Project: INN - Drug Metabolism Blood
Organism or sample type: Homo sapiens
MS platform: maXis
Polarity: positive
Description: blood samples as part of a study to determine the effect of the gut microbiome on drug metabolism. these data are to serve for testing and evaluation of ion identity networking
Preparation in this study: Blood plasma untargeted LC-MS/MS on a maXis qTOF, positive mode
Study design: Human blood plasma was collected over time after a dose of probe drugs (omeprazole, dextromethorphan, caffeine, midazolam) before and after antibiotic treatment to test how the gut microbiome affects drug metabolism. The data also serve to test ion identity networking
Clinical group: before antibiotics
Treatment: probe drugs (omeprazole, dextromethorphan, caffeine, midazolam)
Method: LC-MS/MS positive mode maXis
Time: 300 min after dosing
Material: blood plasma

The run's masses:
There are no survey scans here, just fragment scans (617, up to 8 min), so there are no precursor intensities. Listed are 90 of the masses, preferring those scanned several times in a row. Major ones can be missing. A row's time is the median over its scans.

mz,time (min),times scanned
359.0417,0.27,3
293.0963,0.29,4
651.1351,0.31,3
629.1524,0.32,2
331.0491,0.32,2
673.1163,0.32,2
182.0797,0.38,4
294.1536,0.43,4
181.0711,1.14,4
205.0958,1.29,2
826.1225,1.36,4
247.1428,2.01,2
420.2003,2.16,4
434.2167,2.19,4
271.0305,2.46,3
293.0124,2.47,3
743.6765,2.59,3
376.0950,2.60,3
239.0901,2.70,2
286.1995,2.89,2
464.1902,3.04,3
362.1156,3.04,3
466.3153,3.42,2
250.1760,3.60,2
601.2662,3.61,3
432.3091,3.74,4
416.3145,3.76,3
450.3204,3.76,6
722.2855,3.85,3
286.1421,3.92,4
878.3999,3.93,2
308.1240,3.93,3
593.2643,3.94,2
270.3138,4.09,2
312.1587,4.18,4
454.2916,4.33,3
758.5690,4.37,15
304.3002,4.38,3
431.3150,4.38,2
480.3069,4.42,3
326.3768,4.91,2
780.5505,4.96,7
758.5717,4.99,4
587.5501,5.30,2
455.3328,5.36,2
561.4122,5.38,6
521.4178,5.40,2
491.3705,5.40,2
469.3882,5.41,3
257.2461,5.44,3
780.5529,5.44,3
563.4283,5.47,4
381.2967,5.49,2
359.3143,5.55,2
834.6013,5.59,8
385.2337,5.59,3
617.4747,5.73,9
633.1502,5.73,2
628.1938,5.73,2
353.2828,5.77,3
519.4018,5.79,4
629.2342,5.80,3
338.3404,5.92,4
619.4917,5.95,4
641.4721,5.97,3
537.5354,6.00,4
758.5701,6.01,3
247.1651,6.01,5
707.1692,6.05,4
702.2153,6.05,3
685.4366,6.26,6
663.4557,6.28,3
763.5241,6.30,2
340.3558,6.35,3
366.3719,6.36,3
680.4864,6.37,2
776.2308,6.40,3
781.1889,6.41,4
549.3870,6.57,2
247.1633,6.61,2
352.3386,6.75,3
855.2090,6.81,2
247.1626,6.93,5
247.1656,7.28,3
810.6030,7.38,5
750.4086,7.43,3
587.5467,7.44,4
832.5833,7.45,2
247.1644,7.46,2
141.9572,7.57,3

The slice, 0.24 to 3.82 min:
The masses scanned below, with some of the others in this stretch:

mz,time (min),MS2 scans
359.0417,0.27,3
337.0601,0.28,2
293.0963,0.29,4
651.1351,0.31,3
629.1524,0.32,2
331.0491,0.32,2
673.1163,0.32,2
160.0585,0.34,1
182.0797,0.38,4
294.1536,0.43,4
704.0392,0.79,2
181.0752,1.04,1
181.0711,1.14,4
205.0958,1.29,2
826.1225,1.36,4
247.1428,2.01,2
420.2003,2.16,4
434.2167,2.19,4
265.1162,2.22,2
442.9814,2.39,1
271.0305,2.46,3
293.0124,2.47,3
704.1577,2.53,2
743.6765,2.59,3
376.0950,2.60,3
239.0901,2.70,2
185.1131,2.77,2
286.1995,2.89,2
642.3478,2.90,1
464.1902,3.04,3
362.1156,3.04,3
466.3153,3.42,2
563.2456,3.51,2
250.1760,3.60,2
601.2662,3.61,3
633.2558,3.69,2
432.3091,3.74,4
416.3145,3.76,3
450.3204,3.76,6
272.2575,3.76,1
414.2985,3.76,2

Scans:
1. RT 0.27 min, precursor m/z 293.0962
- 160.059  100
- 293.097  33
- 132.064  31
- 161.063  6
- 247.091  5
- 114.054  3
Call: C10H16N2O8, seen as [M+H]+; assigned to EDTA, O=C(O)CN(CCN(CC(=O)O)CC(=O)O)CC(=O)O. Estimated probability 0.94.
Possible structures for C10H16N2O8 [M+H]+ (probability):
EDTA, O=C(O)CN(CCN(CC(=O)O)CC(=O)O)CC(=O)O, p=0.94
none of these, p=0.06
Annotated peaks:
132.064 C5H10NO3+
160.059 C6H10NO4+ (*CCN(CC(=O)O)CC(=O)O)
247.091 C9H15N2O6+ (CH2O2 lost)
293.097 C10H17N2O8+ (precursor)

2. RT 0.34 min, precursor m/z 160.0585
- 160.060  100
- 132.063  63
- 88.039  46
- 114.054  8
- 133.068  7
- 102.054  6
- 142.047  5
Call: The ion is C6H10NO4+. May be an in-source fragment. Estimated probability 0.96.
Annotated peaks:
88.039 C3H6NO2+ (C3H4O2 lost)
102.054 C4H8NO2+ (C2H2O2 lost)
114.054 C5H8NO2+ (CH2O2 lost)
132.063 C5H10NO3+ (CO lost)
142.047 C6H8NO3+ (H2O lost)
160.060 C6H10NO4+ (precursor)

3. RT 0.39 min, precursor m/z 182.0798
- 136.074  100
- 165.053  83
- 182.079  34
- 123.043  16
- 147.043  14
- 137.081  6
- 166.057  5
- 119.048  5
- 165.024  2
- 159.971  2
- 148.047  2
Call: Tyrosine, C9H11NO3, [M+H]+, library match (level 2). SMILES OC(=O)C(N)Cc1ccc(O)cc1.
Annotated peaks:
119.048 C8H7O+ (CH5NO2 lost)
123.043 C7H7O2+ (C2H5NO lost)
136.074 C8H10NO+ (CH2O2 lost)
147.043 C9H7O2+ (H2O + NH3 lost)
165.053 C9H9O3+ (NH3 lost)
182.079 C9H12NO3+ (precursor)

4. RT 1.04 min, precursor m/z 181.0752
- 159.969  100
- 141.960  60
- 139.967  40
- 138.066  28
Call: Reads as inorganic or metal-containing ion. This scan alone may not settle the call. Estimated probability 0.71.

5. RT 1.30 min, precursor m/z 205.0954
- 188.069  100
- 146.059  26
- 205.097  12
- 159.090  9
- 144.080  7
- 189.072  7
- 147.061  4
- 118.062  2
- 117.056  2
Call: C11H12N2O2, seen as [M+H]+. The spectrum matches Tryptophan, C(=O)(O)C(N)Cc1c[nH]c2ccccc12 (MSI level 2). The spectrum does not separate it from O=C(O)CNCc1c[nH]c2ccccc12.
Annotated peaks:
118.062 C8H8N+ (C3H5NO2 lost)
144.080 C10H10N+ (CH3NO2 lost)
146.059 C9H8NO+ (C2H5NO lost)
159.090 C10H11N2+ (CH2O2 lost)
188.069 C11H10NO2+ (NH3 lost)
205.097 C11H13N2O2+ (precursor)

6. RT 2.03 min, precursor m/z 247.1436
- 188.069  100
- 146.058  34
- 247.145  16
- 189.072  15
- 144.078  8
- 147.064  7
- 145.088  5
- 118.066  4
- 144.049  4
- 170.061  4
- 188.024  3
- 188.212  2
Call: The ion is C14H19N2O2+. Estimated probability 1.00.
Annotated peaks:
144.078 C10H10N+
146.058 C9H8NO+
188.069 C11H10NO2+ (C3H9N lost)
247.145 C14H19N2O2+ (precursor)

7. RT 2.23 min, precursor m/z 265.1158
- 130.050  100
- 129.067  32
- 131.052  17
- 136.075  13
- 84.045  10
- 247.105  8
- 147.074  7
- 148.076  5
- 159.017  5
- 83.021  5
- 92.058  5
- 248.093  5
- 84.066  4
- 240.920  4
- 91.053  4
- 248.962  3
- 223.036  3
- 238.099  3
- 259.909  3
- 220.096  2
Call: Formula C13H16N2O4, ion [M+H]+. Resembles Phenylacetylglutamine (NC(=O)CCC(NC(=O)Cc1ccccc1)C(=O)O) but not peak for peak; possibly an isomer.
Annotated peaks:
84.045 C4H6NO+
91.053 C7H7+
129.067 C10H9+
130.050 C5H8NO3+
136.075 C8H10NO+
147.074 C5H11N2O3+
247.105 C13H15N2O3+ (H2O lost)

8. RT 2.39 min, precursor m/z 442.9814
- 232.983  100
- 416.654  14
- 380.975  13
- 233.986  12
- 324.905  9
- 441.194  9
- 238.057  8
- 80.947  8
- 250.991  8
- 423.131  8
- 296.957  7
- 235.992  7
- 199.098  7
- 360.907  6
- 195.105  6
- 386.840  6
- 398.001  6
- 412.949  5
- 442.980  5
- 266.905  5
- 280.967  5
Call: Reads as inorganic or metal-containing ion. This scan alone may not settle the call. Estimated probability 0.60.

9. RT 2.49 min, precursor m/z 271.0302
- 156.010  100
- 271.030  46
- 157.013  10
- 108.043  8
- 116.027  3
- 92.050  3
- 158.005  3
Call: C9H10N4O2S2, seen as [M+H]+. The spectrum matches sulfamethizole, Cc1nnc(NS(=O)(=O)c2ccc(N)cc2)s1 (MSI level 2).
Annotated peaks:
92.050 C6H6N+ (*c1ccc(N)cc1)
108.043 C6H6NO+
116.027 C3H6N3S+
156.010 C6H6NO2S+ (*S(=O)(=O)c1ccc(N)cc1)
271.030 C9H11N4O2S2+ (precursor)

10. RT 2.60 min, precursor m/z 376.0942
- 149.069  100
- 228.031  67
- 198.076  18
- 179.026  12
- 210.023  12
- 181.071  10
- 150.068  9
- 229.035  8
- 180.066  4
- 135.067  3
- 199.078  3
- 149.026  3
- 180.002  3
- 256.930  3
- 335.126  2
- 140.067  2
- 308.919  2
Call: Level 2: C17H17N3O5S | [M+H]+ | C(=O)(O)c1cnc(CS(=O)c2nc3cc(OC)ccc3[nH]2)c(C)c1OC.
Annotated peaks:
149.069 C8H9N2O+ (*c1nc2cc(OC)ccc2[nH]1)
179.026 C8H7N2OS+
228.031 C9H10NO4S+ (*S(=O)Cc1ncc(C(=O)O)c(OC)c1C)

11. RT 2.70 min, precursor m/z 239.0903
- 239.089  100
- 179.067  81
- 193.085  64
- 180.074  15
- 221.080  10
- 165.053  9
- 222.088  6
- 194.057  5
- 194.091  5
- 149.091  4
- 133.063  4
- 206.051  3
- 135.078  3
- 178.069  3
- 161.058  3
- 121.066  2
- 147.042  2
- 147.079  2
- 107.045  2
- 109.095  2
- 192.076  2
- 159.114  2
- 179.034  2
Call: C12H15O5+; most likely C12H14O5 as [M+H]+. No structure assigned. Estimated probability 0.96.
Possible structures for C12H14O5 [M+H]+ (probability):
3-carboxy-4-methyl-5-propylene-2-furanpropanoic acid, CC=Cc1oc(CCC(=O)O)c(C(=O)O)c1C, p=0.35
3,4-dimethyl-5-carboxyethyl-2-furanacrylic acid, Cc1c(C=CC(=O)O)oc(CCC(=O)O)c1C, p=0.14
CC1=CC(=O)C(CC(=O)O)(CC(=O)O)C(C)=C1, p=0.04
CC1=CC=C(C)C(CC(=O)O)(CC(=O)O)C1=O, p=0.03
none of these, p=0.44
Annotated peaks:
133.063 C9H9O+
135.078 C9H11O+
165.053 C9H9O3+ (C3H6O2 lost)
179.067 C10H11O3+ (C2H4O2 lost)
193.085 C11H13O3+ (CH2O2 lost)
221.080 C12H13O4+ (H2O lost)
239.089 C12H15O5+ (precursor)

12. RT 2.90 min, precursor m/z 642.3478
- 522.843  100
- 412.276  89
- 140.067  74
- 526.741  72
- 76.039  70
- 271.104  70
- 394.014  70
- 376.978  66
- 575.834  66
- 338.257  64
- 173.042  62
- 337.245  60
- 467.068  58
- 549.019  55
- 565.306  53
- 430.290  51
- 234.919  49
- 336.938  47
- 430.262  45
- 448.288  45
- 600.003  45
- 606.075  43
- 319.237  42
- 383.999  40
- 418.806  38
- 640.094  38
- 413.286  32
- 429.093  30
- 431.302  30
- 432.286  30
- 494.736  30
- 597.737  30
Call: Tentative composition C32H52NO12+. Some main peaks are unassigned, so the spectrum may be mixed.

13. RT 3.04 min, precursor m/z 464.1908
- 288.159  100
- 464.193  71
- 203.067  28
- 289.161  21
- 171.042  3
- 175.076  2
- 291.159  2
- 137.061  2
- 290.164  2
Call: C23H30NO9+; most likely C23H29NO9 as [M+H]+. No structure assigned. Estimated probability 0.95.
Possible structures for C23H29NO9 [M+H]+ (probability):
COc1cc(C=CC=CC(=O)N2CCCCC2)ccc1OC1OC(C(=O)O)C(O)C(O)C1O (in silico), p=0.20
none of these, p=0.80
Annotated peaks:
203.067 C12H11O3+
288.159 C17H22NO3+
464.193 C23H30NO9+ (precursor)

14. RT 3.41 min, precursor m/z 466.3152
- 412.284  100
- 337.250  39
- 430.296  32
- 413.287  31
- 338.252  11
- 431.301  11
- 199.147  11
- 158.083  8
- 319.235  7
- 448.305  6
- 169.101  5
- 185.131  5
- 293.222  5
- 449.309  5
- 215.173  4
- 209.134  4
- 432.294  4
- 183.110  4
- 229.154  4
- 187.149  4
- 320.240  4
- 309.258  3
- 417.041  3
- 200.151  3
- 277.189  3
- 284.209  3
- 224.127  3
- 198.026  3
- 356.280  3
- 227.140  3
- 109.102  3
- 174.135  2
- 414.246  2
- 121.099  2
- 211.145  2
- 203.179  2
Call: C26H43NO6, [M+H]+: glycocholic acid or an isomer (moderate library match). CC(CCC(=O)NCC(=O)O)C1CCC2C3C(O)CC4CC(O)CCC4(C)C3CC(O)C12C.
Annotated peaks:
169.101 C13H13+
185.131 C14H17+
199.147 C15H19+
211.145 C16H19+
227.140 C16H19O+
229.154 C16H21O+
337.250 C24H33O+
412.284 C26H38NO3+ (3 H2O lost)
430.296 C26H40NO4+ (2 H2O lost)
448.305 C26H42NO5+ (H2O lost)

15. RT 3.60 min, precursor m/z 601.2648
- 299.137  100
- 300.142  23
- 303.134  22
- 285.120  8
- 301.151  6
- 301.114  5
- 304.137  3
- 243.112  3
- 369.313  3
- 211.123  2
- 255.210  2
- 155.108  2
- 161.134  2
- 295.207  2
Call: The ion is C33H37N4O7+. Estimated probability 0.95.

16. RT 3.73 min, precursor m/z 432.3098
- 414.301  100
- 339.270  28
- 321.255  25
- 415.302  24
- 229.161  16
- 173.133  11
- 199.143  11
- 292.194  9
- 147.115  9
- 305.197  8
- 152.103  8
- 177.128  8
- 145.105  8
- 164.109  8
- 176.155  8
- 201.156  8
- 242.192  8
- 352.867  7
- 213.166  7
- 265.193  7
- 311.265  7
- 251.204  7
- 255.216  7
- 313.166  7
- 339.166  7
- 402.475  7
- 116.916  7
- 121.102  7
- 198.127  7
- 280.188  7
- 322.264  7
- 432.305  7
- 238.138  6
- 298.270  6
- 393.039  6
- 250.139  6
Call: The ion is C26H42NO4+. Estimated probability 0.96.
Annotated peaks:
147.115 C11H15+
177.128 C12H17O+
198.127 C14H16N+
250.139 C14H20NO3+
280.188 C16H26NO3+
298.270 C18H36NO2+
321.255 C24H33+
414.301 C26H40NO3+ (H2O lost)
432.305 C26H42NO4+ (precursor)

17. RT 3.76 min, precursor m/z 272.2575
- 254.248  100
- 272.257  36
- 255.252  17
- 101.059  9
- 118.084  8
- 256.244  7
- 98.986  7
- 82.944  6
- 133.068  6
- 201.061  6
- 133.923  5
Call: C16H34NO2+; most likely C16H33NO2 as [M+H]+. No structure assigned. Estimated probability 0.92.
Annotated peaks:
101.059 C5H9O2+
118.084 C5H12NO2+
254.248 C16H32NO+ (H2O lost)
272.257 C16H34NO2+ (precursor)

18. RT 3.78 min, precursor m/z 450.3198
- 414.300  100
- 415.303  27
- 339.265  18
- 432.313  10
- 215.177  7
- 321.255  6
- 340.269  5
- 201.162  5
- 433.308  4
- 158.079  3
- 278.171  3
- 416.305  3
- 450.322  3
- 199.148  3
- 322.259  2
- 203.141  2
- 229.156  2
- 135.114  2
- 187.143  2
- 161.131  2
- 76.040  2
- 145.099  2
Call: [M+H]+, C26H43NO5, CC(CCC(=O)NCC(=O)O)C1CCC2C3C(O)CC4CC(O)CCC4(C)C3CCC12C, Glycoursodeoxycholic acid [level 2] The isomer Glycohyodeoxycholic acid (CC(CCC(=O)NCC(=O)O)C1CCC2C3CC(O)C4CC(O)CCC4(C)C3CCC12C) fits about as well.
Annotated peaks:
158.079 C7H12NO3+
161.131 C12H17+
199.148 C15H19+
201.162 C15H21+
203.141 C14H19O+
215.177 C16H23+
229.156 C16H21O+
321.255 C24H33+
339.265 C24H35O+
414.300 C26H40NO3+ (2 H2O lost)
450.322 C26H44NO5+ (precursor)

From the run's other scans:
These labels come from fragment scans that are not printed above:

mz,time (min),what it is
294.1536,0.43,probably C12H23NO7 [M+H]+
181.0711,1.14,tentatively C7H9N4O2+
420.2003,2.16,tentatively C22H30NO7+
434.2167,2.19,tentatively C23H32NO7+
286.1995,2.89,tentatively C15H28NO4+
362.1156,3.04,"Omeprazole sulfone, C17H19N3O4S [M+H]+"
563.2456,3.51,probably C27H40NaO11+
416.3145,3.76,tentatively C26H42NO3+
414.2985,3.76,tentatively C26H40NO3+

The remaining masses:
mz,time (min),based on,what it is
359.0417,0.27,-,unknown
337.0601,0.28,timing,"probably [M+2Na-H]+ of the molecule that gives 293.0963 (EDTA), usually a lab contaminant"
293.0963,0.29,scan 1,"EDTA, C10H16N2O8 [M+H]+, usually a lab contaminant"
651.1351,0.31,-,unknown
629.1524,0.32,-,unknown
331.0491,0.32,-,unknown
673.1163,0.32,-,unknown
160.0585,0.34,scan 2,C6H10NO4+
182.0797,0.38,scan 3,"putatively Tyrosine, C9H11NO3 [M+H]+"
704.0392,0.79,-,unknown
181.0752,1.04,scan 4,probably an inorganic or metal-containing ion
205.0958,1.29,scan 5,"putatively Tryptophan or an isomer, C11H12N2O2 [M+H]+"
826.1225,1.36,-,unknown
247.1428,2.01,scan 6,C14H19N2O2+
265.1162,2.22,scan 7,"tentatively Phenylacetylglutamine or an isomer, C13H16N2O4 [M+H]+"
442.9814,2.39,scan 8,probably an inorganic or metal-containing ion
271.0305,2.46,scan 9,"putatively sulfamethizole, C9H10N4O2S2 [M+H]+, often an added standard"
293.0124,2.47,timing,"probably [M+Na]+ of the molecule that gives 271.0305 (putatively sulfamethizole), often an added standard"
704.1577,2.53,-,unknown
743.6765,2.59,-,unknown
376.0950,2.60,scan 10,"putatively COc1ccc2[nH]c(S(=O)Cc3ncc(C(=O)O)c(OC)c3C)nc2c1, C17H17N3O5S [M+H]+"
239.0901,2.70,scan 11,probably C12H14O5 [M+H]+
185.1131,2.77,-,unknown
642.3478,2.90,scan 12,tentatively C32H52NO12+ (the spectrum may be mixed)
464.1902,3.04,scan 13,probably C23H29NO9 [M+H]+
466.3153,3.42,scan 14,"tentatively glycocholic acid or an isomer, C26H43NO6 [M+H]+"
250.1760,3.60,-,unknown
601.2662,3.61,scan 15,C33H37N4O7+
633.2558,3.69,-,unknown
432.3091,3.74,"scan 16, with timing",probably [M+H-H2O]+ of the molecule that gives 450.3204 (putatively Glycoursodeoxycholic acid or an isomer)
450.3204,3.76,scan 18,"putatively Glycoursodeoxycholic acid or an isomer, C26H43NO5 [M+H]+"
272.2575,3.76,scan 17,probably C16H33NO2 [M+H]+

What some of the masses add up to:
- At 0.29 min, 2 masses probably come from one molecule, EDTA (C10H16N2O8), usually a lab contaminant: 293.0963 [M+H]+ and 337.0601 [M+2Na-H]+.
- At 2.46 min, 2 masses probably come from one molecule, putatively sulfamethizole (C9H10N4O2S2), often an added standard: 271.0305 [M+H]+ and 293.0124 [M+Na]+.
- At 3.76 min, 2 masses probably come from one molecule, putatively Glycoursodeoxycholic acid or an isomer (C26H43NO5): 450.3204 [M+H]+ and 432.3091 [M+H-H2O]+.